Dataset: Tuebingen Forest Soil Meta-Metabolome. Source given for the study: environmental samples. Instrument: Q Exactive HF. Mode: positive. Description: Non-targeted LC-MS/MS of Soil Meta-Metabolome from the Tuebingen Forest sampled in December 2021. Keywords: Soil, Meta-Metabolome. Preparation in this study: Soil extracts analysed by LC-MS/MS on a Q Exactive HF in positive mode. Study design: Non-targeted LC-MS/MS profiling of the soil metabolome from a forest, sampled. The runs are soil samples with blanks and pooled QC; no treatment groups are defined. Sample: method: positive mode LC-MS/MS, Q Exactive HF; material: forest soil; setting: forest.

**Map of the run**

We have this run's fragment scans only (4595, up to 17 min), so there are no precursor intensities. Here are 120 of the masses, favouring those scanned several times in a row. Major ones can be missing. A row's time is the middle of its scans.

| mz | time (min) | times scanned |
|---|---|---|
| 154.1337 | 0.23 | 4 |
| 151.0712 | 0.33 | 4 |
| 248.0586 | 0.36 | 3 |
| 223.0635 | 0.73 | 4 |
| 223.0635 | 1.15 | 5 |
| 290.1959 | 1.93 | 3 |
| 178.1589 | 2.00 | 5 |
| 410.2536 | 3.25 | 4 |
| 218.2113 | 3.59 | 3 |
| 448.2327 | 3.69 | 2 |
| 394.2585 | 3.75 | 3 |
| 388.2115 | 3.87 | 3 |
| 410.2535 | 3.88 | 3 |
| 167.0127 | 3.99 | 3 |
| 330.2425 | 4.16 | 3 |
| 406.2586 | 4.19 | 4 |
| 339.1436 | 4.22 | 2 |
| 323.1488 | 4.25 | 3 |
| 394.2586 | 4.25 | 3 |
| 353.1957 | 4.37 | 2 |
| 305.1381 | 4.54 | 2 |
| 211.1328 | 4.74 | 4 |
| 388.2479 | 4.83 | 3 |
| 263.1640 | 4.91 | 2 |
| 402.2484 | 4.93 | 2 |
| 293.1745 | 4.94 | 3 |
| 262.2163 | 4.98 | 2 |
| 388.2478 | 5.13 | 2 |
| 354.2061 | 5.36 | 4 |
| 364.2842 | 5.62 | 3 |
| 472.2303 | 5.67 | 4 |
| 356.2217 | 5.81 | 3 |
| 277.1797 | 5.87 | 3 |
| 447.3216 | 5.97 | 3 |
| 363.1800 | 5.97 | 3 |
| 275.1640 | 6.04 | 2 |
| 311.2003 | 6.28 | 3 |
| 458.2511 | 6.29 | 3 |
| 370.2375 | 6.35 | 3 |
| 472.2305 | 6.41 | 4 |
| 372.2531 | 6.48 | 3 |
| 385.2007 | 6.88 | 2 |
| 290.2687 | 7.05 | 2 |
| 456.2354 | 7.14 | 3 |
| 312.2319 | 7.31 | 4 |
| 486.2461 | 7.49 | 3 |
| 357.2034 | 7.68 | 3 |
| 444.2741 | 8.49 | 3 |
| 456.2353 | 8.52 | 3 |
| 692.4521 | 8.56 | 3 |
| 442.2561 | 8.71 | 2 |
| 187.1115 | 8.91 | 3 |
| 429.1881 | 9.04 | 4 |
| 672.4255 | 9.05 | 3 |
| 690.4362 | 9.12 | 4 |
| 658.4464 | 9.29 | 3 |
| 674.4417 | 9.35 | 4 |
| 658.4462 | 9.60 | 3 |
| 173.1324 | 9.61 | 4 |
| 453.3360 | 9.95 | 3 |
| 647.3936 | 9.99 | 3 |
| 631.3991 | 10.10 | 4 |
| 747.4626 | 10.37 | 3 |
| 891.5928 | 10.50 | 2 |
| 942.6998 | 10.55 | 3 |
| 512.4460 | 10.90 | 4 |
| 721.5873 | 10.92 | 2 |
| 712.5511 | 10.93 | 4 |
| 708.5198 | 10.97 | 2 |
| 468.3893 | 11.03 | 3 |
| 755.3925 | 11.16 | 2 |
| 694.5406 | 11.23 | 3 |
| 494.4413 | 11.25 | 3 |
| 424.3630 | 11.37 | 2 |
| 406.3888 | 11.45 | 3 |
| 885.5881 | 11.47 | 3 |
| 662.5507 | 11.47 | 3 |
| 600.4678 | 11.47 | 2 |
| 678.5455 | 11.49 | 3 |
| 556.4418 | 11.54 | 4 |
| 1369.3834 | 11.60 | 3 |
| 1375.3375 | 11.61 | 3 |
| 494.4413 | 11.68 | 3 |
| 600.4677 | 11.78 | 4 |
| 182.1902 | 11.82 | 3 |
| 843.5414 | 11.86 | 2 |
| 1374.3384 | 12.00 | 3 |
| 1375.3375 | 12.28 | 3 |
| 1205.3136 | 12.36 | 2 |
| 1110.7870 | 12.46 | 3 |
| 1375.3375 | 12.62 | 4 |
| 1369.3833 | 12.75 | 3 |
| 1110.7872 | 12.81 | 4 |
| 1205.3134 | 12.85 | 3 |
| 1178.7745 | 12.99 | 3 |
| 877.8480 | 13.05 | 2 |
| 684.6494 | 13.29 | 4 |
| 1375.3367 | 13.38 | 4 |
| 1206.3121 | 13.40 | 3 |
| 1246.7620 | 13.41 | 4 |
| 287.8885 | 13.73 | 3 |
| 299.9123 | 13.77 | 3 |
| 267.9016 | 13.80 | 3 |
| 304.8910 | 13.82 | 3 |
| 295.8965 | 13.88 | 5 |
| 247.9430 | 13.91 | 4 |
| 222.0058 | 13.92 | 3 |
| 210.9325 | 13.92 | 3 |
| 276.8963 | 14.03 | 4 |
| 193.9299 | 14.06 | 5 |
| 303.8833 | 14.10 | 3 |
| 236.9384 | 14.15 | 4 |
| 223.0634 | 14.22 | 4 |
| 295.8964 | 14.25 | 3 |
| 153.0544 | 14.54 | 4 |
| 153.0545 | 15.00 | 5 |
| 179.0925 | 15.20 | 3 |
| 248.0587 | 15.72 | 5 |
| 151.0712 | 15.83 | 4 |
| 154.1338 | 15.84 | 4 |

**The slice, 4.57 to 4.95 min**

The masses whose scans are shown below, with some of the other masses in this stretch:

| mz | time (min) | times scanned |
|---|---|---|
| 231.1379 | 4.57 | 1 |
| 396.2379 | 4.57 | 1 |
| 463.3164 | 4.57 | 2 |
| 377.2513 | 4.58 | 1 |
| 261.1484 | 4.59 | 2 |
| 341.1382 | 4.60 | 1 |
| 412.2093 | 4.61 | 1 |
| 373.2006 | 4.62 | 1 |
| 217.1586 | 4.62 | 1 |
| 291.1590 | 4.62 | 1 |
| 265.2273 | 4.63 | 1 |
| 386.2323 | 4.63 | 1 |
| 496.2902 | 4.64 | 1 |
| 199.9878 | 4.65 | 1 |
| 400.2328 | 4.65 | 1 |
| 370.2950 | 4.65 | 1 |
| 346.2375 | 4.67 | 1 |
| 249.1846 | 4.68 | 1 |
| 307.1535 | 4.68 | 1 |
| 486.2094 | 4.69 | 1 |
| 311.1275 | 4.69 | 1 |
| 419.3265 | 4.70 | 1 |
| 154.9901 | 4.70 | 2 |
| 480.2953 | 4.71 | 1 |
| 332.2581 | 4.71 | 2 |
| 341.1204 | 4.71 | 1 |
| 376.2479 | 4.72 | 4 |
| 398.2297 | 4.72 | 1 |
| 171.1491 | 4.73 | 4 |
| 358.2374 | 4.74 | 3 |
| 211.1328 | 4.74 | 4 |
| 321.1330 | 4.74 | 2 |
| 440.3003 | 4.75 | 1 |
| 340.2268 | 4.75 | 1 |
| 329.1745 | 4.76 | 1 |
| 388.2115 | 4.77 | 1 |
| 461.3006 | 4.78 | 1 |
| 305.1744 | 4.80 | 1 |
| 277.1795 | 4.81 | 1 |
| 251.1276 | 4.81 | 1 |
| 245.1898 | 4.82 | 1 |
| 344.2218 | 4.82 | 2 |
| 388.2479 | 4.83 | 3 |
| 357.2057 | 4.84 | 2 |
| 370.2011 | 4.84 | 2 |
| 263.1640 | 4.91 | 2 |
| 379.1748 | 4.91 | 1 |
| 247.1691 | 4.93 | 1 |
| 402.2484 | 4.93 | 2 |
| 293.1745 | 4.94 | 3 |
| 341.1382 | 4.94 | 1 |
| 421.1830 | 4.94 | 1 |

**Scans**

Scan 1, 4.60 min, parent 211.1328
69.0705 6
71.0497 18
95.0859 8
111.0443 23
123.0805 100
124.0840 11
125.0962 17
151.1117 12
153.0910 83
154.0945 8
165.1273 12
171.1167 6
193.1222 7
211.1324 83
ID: The ion is C12H19O3+. Estimated probability 1.00.
Peak assignments: 211.1324 C12H19O3+ (precursor); 193.1222 C12H17O2+; 165.1273 C11H17O+; 153.0910 C9H13O2+; 151.1117 C10H15O+; 125.0962 C8H13O+; 123.0805 C8H11O+; 111.0443 C6H7O2+; 95.0859 C7H11+; 71.0497 C4H7O+; 69.0705 C5H9+

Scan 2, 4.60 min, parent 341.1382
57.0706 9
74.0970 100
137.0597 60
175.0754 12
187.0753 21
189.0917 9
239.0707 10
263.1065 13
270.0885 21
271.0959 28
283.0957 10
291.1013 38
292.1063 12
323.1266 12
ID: The ion is C20H21O5+. Estimated probability 1.00.
Peak assignments: 291.1013 C19H15O3+; 283.0957 C17H15O4+; 271.0959 C16H15O4+; 270.0885 C16H14O4+•; 263.1065 C18H15O2+; 239.0707 C15H11O3+; 189.0917 C12H13O2+; 187.0753 C12H11O2+; 175.0754 C11H11O2+; 137.0597 C8H9O2+; 57.0706 C4H9+

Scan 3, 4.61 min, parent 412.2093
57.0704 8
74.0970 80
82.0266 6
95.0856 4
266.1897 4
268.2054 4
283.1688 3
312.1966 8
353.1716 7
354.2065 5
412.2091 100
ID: Best ion formula, uncertain: C22H31NNaO5+. Another ion of the same compound would help confirm this. Estimated probability 0.65.
Peak assignments: 412.2091 C22H31NNaO5+ (precursor); 354.2065 C22H28NO3+; 353.1716 C20H26NaO4+; 312.1966 C20H26NO2+; 283.1688 C19H23O2+; 268.2054 C19H26N+; 266.1897 C19H24N+; 95.0856 C7H11+; 82.0266 C2H5NNaO+; 74.0970 C4H12N+; 57.0704 C4H9+

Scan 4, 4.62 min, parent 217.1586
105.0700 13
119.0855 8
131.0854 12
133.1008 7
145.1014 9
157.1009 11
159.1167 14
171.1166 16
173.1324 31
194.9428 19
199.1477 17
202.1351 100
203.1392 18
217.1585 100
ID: The ion is C15H21O+. Estimated probability 1.00.
Peak assignments: 217.1585 C15H21O+ (precursor); 202.1351 C14H18O+•; 199.1477 C15H19+; 157.1009 C12H13+; 119.0855 C9H11+; 105.0700 C8H9+

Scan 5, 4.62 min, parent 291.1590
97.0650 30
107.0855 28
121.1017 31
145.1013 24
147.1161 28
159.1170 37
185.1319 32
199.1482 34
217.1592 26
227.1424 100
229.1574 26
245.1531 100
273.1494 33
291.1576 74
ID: Likely formula C17H22O4 ([M+H]+, ion C17H23O4+). Estimated probability 0.92.
Peak assignments: 291.1576 C17H23O4+ (precursor); 273.1494 C17H21O3+; 245.1531 C16H21O2+; 227.1424 C16H19O+; 217.1592 C15H21O+; 199.1482 C15H19+; 185.1319 C14H17+; 107.0855 C8H11+; 97.0650 C6H9O+

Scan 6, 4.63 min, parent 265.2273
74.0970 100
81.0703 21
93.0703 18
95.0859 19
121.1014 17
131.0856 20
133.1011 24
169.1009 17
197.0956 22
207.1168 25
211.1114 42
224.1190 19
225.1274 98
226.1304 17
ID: Best ion formula, uncertain: C16H29N2O+. This spectrum alone may not be enough to confirm it.

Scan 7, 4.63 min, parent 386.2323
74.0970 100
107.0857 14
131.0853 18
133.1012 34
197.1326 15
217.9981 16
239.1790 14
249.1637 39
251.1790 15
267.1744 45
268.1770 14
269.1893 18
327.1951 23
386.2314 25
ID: Best ion formula, uncertain: C23H32NO4+. Estimated probability 0.74.
Peak assignments: 386.2314 C23H32NO4+ (precursor); 327.1951 C21H27O3+; 269.1893 C19H25O+; 267.1744 C19H23O+; 251.1790 C19H23+; 249.1637 C19H21+; 239.1790 C18H23+; 197.1326 C15H17+; 107.0857 C8H11+; 74.0970 C4H12N+

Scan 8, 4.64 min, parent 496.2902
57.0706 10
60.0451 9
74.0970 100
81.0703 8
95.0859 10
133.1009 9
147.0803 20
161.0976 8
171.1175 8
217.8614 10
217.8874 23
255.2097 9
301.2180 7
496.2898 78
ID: Best ion formula, uncertain: C26H42NO8+. A better scan would help confirm this. Estimated probability 0.77.
Peak assignments: 496.2898 C26H42NO8+ (precursor); 147.0803 C10H11O+; 95.0859 C7H11+; 81.0703 C6H9+; 74.0970 C4H12N+; 60.0451 C2H6NO+; 57.0706 C4H9+

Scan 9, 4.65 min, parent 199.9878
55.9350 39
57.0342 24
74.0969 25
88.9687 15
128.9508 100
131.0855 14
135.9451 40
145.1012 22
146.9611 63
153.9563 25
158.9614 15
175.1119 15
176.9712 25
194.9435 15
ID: Reads as inorganic or metal-containing ion. Estimated probability 0.80.

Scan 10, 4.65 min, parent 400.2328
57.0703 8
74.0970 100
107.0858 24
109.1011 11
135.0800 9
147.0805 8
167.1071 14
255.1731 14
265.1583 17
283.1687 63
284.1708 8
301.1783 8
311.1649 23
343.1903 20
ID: The ion is C20H34NO7+. Estimated probability 0.94.
Peak assignments: 311.1649 C20H23O3+; 283.1687 C19H23O2+; 265.1583 C19H21O+; 167.1071 C10H15O2+; 147.0805 C10H11O+; 135.0800 C9H11O+; 109.1011 C8H13+; 107.0858 C8H11+; 57.0703 C4H9+

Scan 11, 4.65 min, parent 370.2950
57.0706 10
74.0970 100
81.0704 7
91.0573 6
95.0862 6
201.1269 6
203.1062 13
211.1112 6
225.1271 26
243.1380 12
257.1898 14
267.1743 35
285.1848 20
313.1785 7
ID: Best ion formula, uncertain: C21H40NO4+. Estimated probability 0.78.
Peak assignments: 257.1898 C18H25O+; 203.1062 C13H15O2+; 201.1269 C14H17O+; 95.0862 C7H11+; 81.0704 C6H9+; 57.0706 C4H9+

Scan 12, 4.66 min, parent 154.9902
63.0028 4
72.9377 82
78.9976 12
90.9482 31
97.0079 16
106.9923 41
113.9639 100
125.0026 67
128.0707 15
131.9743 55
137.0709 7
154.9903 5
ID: Likely iron adduct ion: FeC4H7N2O+. Estimated probability 0.90.

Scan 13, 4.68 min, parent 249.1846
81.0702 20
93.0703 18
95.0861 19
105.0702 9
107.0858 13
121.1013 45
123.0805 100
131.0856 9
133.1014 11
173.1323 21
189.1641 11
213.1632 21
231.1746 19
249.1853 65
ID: The ion is C16H25O2+. Estimated probability 1.00.
Peak assignments: 249.1853 C16H25O2+ (precursor); 231.1746 C16H23O+; 213.1632 C16H21+; 189.1641 C14H21+; 123.0805 C8H11O+; 107.0858 C8H11+; 105.0702 C8H9+; 95.0861 C7H11+; 93.0703 C7H9+; 81.0702 C6H9+

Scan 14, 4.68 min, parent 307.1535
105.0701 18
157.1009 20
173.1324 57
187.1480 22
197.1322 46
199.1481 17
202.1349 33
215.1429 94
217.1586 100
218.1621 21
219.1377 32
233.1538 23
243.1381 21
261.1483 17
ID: Likely formula C17H22O5 ([M+H]+, ion C17H23O5+). Estimated probability 0.95.
Peak assignments: 261.1483 C16H21O3+; 243.1381 C16H19O2+; 233.1538 C15H21O2+; 219.1377 C14H19O2+; 217.1586 C15H21O+; 215.1429 C15H19O+; 202.1349 C14H18O+•; 199.1481 C15H19+; 197.1322 C15H17+; 187.1480 C14H19+; 157.1009 C12H13+; 105.0701 C8H9+
Structure candidates for C17H22O5 [M+H]+, most likely first: Tenulin, CC1CC2OC(=O)C3(C)C2C(OC3(C)O)C2(C)C(=O)C=CC12, p=0.24; CC1CCC23C4C(=O)OC2(C1)OC1OC(=O)C4C1(C)C3(C)C, p=0.08; CC12C(=O)OC3CC4C(=O)CCCC4C4(CCC1(O)OC4)C32, p=0.05; something else, p=0.63

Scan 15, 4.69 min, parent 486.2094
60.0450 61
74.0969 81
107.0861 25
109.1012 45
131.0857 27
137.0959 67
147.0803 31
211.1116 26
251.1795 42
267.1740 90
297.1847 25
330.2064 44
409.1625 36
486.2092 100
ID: By mass alone: 147.0803 C10H11O+, 137.0959 C9H13O+, 109.1012 C8H13+, 107.0861 C8H11+, 74.0969 C4H12N+.

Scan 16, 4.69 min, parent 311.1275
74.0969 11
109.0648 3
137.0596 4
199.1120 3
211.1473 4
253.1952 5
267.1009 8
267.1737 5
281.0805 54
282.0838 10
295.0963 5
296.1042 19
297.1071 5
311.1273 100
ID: Likely formula C19H18O4 ([M+H]+, ion C19H19O4+). Estimated probability 0.82.
Peak assignments: 311.1273 C19H19O4+ (precursor); 296.1042 C18H16O4+•; 295.0963 C18H15O4+; 281.0805 C17H13O4+; 267.1009 C17H15O3+; 211.1473 C16H19+; 199.1120 C14H15O+; 137.0596 C8H9O2+; 109.0648 C7H9O+

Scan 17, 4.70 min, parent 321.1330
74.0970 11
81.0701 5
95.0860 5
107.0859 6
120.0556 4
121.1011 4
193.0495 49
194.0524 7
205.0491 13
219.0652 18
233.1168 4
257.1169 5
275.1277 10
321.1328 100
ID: Likely formula C17H20O6 ([M+H]+, ion C17H21O6+). Estimated probability 0.88.
Peak assignments: 321.1328 C17H21O6+ (precursor); 275.1277 C16H19O4+; 257.1169 C16H17O3+; 233.1168 C14H17O3+; 219.0652 C12H11O4+; 205.0491 C11H9O4+; 193.0495 C10H9O4+; 107.0859 C8H11+; 95.0860 C7H11+; 81.0701 C6H9+
Structure candidates for C17H20O6 [M+H]+, most likely first: COc1cc2c(c3c1CC(C)C(C)(CCC(=O)O)O3)COC2=O, p=0.04; mycophenolic acid, COc1c(C)c2c(c(O)c1CC=C(C)CCC(=O)O)C(=O)OC2, p=0.03; COC(=O)CCC(C)=CCc1c(O)c(C)c2c(c1O)C(=O)OC2, p=0.03; something else, p=0.90

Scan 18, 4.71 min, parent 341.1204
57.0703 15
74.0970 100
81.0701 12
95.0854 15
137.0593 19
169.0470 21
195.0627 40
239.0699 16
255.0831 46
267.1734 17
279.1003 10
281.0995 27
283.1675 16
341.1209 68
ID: Best ion formula, uncertain: C14H22NaO8+. Estimated probability 0.61.
Peak assignments: 341.1209 C14H22NaO8+ (precursor); 281.0995 C12H18NaO6+; 255.0831 C10H16NaO6+; 195.0627 C8H12NaO4+; 169.0470 C6H10NaO4+; 137.0593 C8H9O2+; 95.0854 C7H11+; 81.0701 C6H9+; 57.0703 C4H9+

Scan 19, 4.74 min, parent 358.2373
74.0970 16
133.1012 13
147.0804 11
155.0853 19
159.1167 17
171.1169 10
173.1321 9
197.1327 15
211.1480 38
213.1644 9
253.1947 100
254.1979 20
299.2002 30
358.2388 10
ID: Likely formula C22H31NO3 ([M+H]+, ion C22H32NO3+). Estimated probability 0.86. Class: Prenol lipids.
Peak assignments: 358.2388 C22H32NO3+ (precursor); 299.2002 C20H27O2+; 253.1947 C19H25+; 213.1644 C16H21+; 211.1480 C16H19+; 197.1327 C15H17+; 155.0853 C12H11+; 147.0804 C10H11O+; 74.0970 C4H12N+
Structure candidates for C22H31NO3 [M+H]+, most likely first: CC(=O)NC1CC2C(C)(C(=O)O)CCCC2(C)c2ccc(C(C)C)cc21 (in silico), p=0.12; something else, p=0.88

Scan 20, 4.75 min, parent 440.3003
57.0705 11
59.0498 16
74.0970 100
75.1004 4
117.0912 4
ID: The ion is C24H42NO6+. Estimated probability 0.96.
Peak assignments: 117.0912 C6H13O2+; 74.0970 C4H12N+; 59.0498 C3H7O+; 57.0705 C4H9+

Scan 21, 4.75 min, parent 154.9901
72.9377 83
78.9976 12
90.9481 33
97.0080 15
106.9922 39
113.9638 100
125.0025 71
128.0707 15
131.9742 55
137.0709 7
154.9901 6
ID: Likely iron adduct ion: FeC4H7N2O+. Estimated probability 0.90.

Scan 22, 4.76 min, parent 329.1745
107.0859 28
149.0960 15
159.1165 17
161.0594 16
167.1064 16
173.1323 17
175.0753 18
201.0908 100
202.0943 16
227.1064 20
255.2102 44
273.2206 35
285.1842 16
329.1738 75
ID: The ion is C20H25O4+. Estimated probability 1.00.
Peak assignments: 329.1738 C20H25O4+ (precursor); 285.1842 C19H25O2+; 227.1064 C15H15O2+; 201.0908 C13H13O2+; 175.0753 C11H11O2+; 167.1064 C10H15O2+; 161.0594 C10H9O2+; 149.0960 C10H13O+; 107.0859 C8H11+

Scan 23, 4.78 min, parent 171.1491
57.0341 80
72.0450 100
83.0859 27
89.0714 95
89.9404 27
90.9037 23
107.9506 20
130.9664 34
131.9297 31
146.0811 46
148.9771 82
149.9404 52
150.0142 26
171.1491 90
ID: Likely formula C9H18N2O ([M+H]+, ion C9H19N2O+). Much of the strong signal is not assigned to this ion.

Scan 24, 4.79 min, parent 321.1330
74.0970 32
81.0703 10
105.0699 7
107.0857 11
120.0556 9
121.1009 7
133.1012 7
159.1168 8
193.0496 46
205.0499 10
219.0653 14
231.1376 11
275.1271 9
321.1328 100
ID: Likely formula C17H20O6 ([M+H]+, ion C17H21O6+). Estimated probability 0.77.
Peak assignments: 321.1328 C17H21O6+ (precursor); 275.1271 C16H19O4+; 231.1376 C15H19O2+; 219.0653 C12H11O4+; 205.0499 C11H9O4+; 193.0496 C10H9O4+; 107.0857 C8H11+; 105.0699 C8H9+; 81.0703 C6H9+

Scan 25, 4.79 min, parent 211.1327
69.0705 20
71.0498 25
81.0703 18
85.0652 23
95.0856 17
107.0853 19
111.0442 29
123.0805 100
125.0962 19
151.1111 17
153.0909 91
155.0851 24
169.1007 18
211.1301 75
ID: Losses from the precursor: C2H4O2 to 151.1111. Tentative formulas, best first: C12H19O3+, score 0.86. Under C12H19O3+: peaks explained: 153.0909 C9H13O2+, 151.1111 C10H15O+, 125.0962 C8H13O+, 123.0805 C8H11O+, 111.0442 C6H7O2+, 107.0853 C8H11+, 95.0856 C7H11+, 85.0652 C5H9O+, 81.0703 C6H9+, 71.0498 C4H7O+, 69.0705 C5H9+. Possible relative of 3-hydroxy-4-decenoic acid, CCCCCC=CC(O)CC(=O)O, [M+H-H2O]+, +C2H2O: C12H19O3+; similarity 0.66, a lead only.

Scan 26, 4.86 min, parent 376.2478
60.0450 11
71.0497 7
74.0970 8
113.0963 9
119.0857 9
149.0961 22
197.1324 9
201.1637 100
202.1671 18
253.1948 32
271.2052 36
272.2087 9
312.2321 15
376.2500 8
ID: Likely formula C22H33NO4 ([M+H]+, ion C22H34NO4+). Estimated probability 0.84.
Peak assignments: 376.2500 C22H34NO4+ (precursor); 312.2321 C21H30NO+; 271.2052 C19H27O+; 253.1948 C19H25+; 201.1637 C15H21+; 197.1324 C15H17+; 149.0961 C10H13O+; 119.0857 C9H11+; 113.0963 C7H13O+; 74.0970 C4H12N+; 71.0497 C4H7O+; 60.0450 C2H6NO+

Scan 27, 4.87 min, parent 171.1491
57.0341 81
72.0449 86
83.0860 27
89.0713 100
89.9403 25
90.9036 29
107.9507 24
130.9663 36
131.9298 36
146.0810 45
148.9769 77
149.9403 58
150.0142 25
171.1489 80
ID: Likely formula C9H18N2O ([M+H]+, ion C9H19N2O+). Much of the strong signal is not assigned to this ion.

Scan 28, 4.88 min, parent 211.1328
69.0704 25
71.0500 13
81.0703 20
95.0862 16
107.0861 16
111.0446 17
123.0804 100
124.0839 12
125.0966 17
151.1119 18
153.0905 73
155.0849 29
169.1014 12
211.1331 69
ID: Likely formula C12H18O3 ([M+H]+, ion C12H19O3+). Estimated probability 0.72.
Peak assignments: 211.1331 C12H19O3+ (precursor); 153.0905 C9H13O2+; 151.1119 C10H15O+; 125.0966 C8H13O+; 123.0804 C8H11O+; 111.0446 C6H7O2+; 107.0861 C8H11+; 95.0862 C7H11+; 81.0703 C6H9+; 71.0500 C4H7O+; 69.0704 C5H9+

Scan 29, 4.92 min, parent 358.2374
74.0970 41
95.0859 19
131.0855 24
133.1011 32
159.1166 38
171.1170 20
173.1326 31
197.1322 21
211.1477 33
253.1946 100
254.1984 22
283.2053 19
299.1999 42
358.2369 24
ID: Likely formula C22H31NO3 ([M+H]+, ion C22H32NO3+). Estimated probability 0.79.
Peak assignments: 358.2369 C22H32NO3+ (precursor); 299.1999 C20H27O2+; 283.2053 C20H27O+; 253.1946 C19H25+; 211.1477 C16H19+; 197.1322 C15H17+; 95.0859 C7H11+; 74.0970 C4H12N+

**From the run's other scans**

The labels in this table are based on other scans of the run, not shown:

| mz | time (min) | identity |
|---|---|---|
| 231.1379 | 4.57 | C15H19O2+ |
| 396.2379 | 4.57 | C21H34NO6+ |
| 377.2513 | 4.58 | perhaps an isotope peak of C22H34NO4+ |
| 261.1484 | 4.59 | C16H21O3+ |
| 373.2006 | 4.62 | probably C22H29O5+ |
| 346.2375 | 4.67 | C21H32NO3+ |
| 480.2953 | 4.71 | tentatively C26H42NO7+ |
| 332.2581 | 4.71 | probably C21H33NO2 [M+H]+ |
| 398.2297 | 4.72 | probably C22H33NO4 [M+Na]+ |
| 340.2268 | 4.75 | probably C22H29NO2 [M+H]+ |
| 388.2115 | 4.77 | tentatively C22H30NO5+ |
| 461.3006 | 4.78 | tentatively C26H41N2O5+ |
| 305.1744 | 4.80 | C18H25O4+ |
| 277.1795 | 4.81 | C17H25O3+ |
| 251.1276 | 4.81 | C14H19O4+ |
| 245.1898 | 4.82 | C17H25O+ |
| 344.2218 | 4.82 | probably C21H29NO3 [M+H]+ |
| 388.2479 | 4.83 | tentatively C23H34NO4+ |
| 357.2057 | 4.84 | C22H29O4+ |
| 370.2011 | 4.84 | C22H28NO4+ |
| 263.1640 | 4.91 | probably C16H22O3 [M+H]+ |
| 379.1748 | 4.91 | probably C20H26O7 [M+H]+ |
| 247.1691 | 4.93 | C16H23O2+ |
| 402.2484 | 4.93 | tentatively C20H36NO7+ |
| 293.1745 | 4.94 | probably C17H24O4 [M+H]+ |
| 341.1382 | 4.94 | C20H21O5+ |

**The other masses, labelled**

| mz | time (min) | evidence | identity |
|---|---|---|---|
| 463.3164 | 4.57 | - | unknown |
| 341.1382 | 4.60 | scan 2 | C20H21O5+ |
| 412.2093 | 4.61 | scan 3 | tentatively C22H31NNaO5+ |
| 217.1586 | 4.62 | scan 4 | C15H21O+ |
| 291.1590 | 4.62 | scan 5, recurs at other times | probably C17H22O4 [M+H]+ (perhaps background, or a peak's tail) |
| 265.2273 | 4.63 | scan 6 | tentatively C16H29N2O+ |
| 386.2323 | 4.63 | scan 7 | tentatively C23H32NO4+ |
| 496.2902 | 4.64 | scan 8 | tentatively C26H42NO8+ |
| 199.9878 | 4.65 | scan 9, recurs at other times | probably an inorganic or metal-containing ion (perhaps background, or a peak's tail) |
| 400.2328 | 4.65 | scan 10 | C20H34NO7+ |
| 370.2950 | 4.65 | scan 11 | tentatively C21H40NO4+ |
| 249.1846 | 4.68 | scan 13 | C16H25O2+ |
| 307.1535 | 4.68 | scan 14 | probably C17H22O5 [M+H]+ |
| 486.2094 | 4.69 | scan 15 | unknown |
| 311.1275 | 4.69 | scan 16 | probably C19H18O4 [M+H]+ |
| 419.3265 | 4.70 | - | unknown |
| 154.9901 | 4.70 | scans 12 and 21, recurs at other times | probably an iron adduct ion (perhaps background, or a peak's tail) |
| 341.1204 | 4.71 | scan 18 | tentatively C14H22NaO8+ |
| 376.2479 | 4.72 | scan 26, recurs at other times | probably C22H33NO4 [M+H]+ (perhaps background, or a peak's tail) |
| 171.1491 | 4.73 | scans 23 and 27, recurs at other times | probably C9H18N2O [M+H]+ (the spectrum may be mixed) (perhaps background, or a peak's tail) |
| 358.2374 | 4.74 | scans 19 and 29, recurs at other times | probably C22H31NO3 [M+H]+ (perhaps background, or a peak's tail) |
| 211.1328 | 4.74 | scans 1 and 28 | probably C12H18O3 [M+H]+ |
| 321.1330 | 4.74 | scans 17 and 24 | probably C17H20O6 [M+H]+ |
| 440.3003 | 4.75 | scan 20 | C24H42NO6+ |
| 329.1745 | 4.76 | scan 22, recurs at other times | C20H25O4+ (perhaps background, or a peak's tail) |
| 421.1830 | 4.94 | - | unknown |